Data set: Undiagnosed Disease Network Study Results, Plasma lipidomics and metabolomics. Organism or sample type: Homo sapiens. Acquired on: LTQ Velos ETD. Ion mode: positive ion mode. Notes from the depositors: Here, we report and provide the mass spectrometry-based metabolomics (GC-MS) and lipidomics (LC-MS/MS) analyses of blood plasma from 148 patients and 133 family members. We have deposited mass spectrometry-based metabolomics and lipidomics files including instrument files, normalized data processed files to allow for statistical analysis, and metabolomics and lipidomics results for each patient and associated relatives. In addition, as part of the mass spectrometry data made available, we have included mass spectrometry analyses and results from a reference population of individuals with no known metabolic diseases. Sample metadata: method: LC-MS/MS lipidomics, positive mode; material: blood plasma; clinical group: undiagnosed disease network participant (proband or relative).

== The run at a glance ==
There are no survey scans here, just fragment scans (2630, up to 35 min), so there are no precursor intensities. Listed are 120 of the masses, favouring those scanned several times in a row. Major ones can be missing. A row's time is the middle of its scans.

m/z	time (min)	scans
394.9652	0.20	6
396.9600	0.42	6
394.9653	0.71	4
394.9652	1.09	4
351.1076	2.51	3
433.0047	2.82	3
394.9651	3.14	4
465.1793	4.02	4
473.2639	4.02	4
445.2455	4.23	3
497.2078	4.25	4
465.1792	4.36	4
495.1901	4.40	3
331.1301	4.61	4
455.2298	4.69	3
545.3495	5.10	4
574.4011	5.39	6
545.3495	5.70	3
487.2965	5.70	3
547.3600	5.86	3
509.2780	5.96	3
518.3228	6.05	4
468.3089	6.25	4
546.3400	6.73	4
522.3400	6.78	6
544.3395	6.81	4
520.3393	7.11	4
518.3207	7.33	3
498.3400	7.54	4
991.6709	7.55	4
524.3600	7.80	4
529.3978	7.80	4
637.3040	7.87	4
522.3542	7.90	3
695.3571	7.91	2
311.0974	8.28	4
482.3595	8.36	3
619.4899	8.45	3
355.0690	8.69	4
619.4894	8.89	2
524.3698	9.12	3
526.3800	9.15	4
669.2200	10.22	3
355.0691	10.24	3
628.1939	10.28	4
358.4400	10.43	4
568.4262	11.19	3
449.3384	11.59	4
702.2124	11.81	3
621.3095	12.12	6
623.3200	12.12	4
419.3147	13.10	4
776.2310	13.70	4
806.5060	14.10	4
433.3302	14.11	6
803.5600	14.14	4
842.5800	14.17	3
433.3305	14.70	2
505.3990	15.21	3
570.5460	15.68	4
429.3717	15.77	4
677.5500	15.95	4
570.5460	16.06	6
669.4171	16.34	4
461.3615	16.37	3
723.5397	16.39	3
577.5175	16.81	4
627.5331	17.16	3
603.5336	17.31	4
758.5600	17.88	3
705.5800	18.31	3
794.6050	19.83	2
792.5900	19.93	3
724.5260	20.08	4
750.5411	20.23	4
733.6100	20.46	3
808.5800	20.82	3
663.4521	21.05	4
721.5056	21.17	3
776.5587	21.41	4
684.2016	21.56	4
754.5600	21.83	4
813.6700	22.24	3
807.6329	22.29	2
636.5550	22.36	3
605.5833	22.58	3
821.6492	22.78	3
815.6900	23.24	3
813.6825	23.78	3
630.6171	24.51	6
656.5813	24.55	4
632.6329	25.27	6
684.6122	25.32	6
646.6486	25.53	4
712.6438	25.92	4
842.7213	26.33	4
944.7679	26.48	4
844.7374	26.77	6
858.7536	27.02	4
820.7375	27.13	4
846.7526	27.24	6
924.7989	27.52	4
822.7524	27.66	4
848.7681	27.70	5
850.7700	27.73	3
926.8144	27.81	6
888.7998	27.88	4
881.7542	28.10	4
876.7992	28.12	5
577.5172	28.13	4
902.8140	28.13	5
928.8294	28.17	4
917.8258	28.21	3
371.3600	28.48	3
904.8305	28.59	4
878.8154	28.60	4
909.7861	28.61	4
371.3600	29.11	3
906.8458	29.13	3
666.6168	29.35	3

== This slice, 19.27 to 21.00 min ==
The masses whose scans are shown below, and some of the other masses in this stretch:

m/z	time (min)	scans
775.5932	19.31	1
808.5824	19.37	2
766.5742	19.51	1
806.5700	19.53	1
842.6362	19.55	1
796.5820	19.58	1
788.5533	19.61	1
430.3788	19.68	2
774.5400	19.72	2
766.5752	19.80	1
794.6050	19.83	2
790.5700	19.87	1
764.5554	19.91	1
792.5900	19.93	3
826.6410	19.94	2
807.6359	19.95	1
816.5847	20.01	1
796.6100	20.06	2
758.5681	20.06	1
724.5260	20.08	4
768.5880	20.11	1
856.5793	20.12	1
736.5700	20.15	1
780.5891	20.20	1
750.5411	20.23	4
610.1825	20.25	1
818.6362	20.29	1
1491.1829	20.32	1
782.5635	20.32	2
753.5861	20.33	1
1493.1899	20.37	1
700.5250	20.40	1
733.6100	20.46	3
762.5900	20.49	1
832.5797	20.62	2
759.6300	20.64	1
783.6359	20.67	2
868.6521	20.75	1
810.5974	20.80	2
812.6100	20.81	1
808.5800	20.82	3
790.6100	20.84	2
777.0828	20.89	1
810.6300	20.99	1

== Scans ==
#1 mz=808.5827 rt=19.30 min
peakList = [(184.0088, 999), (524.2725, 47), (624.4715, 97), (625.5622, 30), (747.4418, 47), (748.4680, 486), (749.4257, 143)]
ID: Best ion formula, uncertain: C46H83NO8P+. This scan alone may not settle the call.

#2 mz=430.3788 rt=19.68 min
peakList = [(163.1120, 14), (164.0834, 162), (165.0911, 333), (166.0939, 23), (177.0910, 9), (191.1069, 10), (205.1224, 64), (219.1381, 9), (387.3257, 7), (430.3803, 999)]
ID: Small ions: 165.0911 C10H13O2+. No formula scored well. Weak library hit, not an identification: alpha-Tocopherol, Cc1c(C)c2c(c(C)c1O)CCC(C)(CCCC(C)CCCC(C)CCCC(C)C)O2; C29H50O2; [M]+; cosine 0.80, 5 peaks.

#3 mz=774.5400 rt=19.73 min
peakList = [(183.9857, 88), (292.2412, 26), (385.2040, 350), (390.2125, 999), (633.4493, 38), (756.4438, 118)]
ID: Ion formula C45H77NO7P+; adduct and structure open. This scan alone may not settle the call.

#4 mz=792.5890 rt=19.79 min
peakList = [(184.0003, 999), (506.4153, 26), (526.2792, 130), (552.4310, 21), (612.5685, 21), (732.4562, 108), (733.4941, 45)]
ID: Probably PC 38:4, C46H84NO8P, as [M+H-H2O]+.
Peak formulas, by exact mass:
184.0003 C3H7NO6P+

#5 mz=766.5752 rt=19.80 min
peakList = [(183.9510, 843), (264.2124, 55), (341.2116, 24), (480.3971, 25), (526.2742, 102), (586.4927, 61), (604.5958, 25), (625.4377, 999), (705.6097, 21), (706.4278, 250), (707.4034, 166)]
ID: Ion formula C44H81NO7P+; adduct and structure open. This scan alone may not settle the call. Some main peaks are unassigned, so the spectrum may be mixed.

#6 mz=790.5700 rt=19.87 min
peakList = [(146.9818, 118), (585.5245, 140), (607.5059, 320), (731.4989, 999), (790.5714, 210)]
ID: Likely formula C44H82NO7P ([M+Na]+, ion C44H82NNaO7P+). Likely class: Glycerophospholipids.
Peak formulas, by exact mass:
146.9818 C2H5NaO4P+
585.5245 C39H69O3+
731.4989 C41H73NaO7P+
790.5714 C44H82NNaO7P+ precursor

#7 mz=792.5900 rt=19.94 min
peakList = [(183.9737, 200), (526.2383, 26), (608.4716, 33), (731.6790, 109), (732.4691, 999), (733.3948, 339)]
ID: Best ion formula, uncertain: C46H83NO7P+. This scan alone may not settle the call. Some main peaks are unassigned, so the spectrum may be mixed.

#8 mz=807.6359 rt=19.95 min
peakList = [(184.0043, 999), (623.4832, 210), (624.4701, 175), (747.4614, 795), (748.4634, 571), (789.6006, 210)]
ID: Best ion formula, uncertain: C47H88N2O6P+. This scan alone may not settle the call.

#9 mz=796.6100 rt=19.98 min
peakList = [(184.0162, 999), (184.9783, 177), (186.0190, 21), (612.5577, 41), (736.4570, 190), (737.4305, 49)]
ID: Tentatively the lipid PC 38:3 (C46H86NO8P, [M+H-H2O]+). The selected precursor is its M+2 isotope peak.

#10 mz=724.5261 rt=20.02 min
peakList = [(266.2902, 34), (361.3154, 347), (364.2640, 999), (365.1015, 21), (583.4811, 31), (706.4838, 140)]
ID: Best ion formula, uncertain: C41H75NO7P+.
Peak formulas, by exact mass:
364.2640 C25H34NO+

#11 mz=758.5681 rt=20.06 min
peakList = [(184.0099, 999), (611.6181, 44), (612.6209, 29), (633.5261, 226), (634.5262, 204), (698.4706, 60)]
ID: Best ion formula, uncertain: C42H81NO8P+. This scan alone may not settle the call.

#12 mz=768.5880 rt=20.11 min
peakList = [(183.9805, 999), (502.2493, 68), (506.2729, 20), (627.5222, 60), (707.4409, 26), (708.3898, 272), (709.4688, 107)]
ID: Best ion formula, uncertain: C44H83NO7P+.

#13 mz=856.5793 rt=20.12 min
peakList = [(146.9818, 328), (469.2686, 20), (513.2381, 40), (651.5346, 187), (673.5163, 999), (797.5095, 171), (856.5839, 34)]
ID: Tentatively the lipid PC 40:6 (C48H84NO8P, [M+Na]+).
Peak formulas, by exact mass:
146.9818 C2H5NaO4P+
513.2381 C27H39NaO6P+
651.5346 C43H71O4+
797.5095 C45H75NaO8P+
856.5839 C48H84NNaO8P+ precursor

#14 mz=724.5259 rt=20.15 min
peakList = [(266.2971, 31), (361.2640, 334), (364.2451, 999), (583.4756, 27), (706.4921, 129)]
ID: Best ion formula, uncertain: C41H75NO7P+.

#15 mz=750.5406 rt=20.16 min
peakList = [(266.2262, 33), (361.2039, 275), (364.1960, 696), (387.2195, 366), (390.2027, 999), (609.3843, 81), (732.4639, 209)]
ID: Tentatively the lipid PE 38:4 (C43H78NO8P, [M+H-H2O]+).
Peak formulas, by exact mass:
361.2039 C24H27NO2+•
387.2195 C26H29NO2+•
390.2027 C18H33NO6P+

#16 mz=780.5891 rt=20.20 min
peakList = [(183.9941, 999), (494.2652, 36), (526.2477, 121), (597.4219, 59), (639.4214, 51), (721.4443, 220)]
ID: Probably PE 40:3, C45H84NO8P, as [M+H-H2O]+.

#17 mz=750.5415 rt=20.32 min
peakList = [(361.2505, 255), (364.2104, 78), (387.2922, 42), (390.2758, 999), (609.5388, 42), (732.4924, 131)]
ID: Best ion formula, uncertain: C43H77NO7P+. Likely class: Glycerophospholipids.
Peak formulas, by exact mass:
361.2505 C19H38O4P+
390.2758 C20H41NO4P+

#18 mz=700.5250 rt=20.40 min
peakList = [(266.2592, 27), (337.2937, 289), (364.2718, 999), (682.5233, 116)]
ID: Best ion formula, uncertain: C39H75NO7P+.

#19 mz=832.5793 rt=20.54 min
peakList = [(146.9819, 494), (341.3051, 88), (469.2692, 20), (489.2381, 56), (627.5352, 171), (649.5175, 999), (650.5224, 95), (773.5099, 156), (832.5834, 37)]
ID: Tentatively the lipid PC 38:4 (C46H84NO8P, [M+Na]+).
Peak formulas, by exact mass:
146.9819 C2H5NaO4P+
341.3051 C21H41O3+
489.2381 C25H39NaO6P+
627.5352 C41H71O4+
773.5099 C43H75NaO8P+
832.5834 C46H84NNaO8P+ precursor

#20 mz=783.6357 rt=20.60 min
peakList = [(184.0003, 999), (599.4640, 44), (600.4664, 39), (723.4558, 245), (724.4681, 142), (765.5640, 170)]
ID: Probably SM 40:3;O2, C45H87N2O6P, as [M+H]+. This scan alone may not settle the call.
Peak formulas, by exact mass:
184.0003 C3H7NO6P+

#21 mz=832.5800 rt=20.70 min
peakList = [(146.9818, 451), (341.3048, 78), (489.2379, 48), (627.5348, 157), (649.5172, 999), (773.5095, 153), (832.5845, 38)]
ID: Tentatively the lipid PC 38:4 (C46H84NO8P, [M+Na]+).
Peak formulas, by exact mass:
146.9818 C2H5NaO4P+
341.3048 C21H41O3+
489.2379 C25H39NaO6P+
627.5348 C41H71O4+
773.5095 C43H75NaO8P+
832.5845 C46H84NNaO8P+ precursor

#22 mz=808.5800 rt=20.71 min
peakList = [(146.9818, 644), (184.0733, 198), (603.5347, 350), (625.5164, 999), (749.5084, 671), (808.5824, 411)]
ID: Best ion formula, uncertain: C44H84NNaO8P+. Likely class: Glycerophospholipids.
Peak formulas, by exact mass:
146.9818 C2H5NaO4P+
603.5347 C39H71O4+
749.5084 C41H75NaO8P+
808.5824 C44H84NNaO8P+ precursor

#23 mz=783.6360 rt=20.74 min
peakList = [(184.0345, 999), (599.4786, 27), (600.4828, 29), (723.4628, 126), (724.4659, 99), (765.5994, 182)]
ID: Best ion formula, uncertain: C45H88N2O6P+. This scan alone may not settle the call. Some main peaks are unassigned, so the spectrum may be mixed.

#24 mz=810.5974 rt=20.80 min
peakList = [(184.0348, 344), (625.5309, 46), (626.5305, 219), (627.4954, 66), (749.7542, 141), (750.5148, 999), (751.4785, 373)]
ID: Best ion formula, uncertain: C46H85NO8P+. This scan alone may not settle the call.

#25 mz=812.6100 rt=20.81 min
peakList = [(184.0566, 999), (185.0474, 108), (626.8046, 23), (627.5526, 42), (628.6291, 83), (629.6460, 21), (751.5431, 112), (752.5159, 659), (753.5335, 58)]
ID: Best ion formula, uncertain: C44H88NNaO8P+. This scan alone may not settle the call.

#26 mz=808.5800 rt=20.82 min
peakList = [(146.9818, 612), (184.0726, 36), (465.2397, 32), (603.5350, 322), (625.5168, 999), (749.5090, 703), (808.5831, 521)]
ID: Best ion formula, uncertain: C44H84NNaO8P+.
Peak formulas, by exact mass:
146.9818 C2H5NaO4P+
603.5350 C39H71O4+
749.5090 C41H75NaO8P+
808.5831 C44H84NNaO8P+ precursor

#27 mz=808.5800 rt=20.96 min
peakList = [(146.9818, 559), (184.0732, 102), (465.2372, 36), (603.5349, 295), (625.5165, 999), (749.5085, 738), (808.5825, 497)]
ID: Best ion formula, uncertain: C44H84NNaO8P+. Likely class: Glycerophospholipids.
Peak formulas, by exact mass:
146.9818 C2H5NaO4P+
603.5349 C39H71O4+
749.5085 C41H75NaO8P+
808.5825 C44H84NNaO8P+ precursor

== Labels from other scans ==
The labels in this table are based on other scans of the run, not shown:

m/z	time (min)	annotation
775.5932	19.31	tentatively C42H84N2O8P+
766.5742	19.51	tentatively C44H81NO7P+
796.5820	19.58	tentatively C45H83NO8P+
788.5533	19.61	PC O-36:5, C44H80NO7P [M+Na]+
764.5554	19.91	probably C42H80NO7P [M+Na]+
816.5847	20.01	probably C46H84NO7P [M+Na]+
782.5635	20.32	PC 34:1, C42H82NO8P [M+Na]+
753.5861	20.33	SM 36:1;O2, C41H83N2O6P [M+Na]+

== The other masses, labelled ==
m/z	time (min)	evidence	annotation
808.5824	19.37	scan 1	tentatively C46H83NO8P+
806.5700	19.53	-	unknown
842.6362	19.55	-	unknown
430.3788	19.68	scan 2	unknown
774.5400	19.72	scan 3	probably C45H77NO7P+
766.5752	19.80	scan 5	probably C44H81NO7P+ (the spectrum may be mixed)
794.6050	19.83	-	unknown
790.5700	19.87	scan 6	probably C44H82NO7P [M+Na]+
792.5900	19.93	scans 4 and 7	likely PC 38:4, C46H84NO8P [M+H-H2O]+
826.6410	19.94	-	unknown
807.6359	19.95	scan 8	tentatively C47H88N2O6P+
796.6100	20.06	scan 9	perhaps an isotope peak of C46H85NO7P+
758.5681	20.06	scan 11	tentatively C42H81NO8P+
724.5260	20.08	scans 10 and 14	tentatively C41H75NO7P+
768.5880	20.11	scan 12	tentatively C44H83NO7P+
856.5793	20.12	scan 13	tentatively PC 40:6, C48H84NO8P [M+Na]+
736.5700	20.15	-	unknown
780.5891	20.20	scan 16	likely PE 40:3, C45H84NO8P [M+H-H2O]+
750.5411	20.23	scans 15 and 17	tentatively PE 38:4, C43H78NO8P [M+H-H2O]+
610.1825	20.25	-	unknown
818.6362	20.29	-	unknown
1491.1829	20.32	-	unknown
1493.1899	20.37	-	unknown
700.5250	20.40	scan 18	tentatively C39H75NO7P+
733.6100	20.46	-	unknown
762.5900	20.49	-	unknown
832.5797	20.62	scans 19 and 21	tentatively PC 38:4, C46H84NO8P [M+Na]+
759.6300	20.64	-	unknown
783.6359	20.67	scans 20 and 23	likely SM 40:3;O2, C45H87N2O6P [M+H]+
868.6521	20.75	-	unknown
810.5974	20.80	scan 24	tentatively C46H85NO8P+
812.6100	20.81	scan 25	tentatively C44H88NNaO8P+
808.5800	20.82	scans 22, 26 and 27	tentatively C44H84NNaO8P+
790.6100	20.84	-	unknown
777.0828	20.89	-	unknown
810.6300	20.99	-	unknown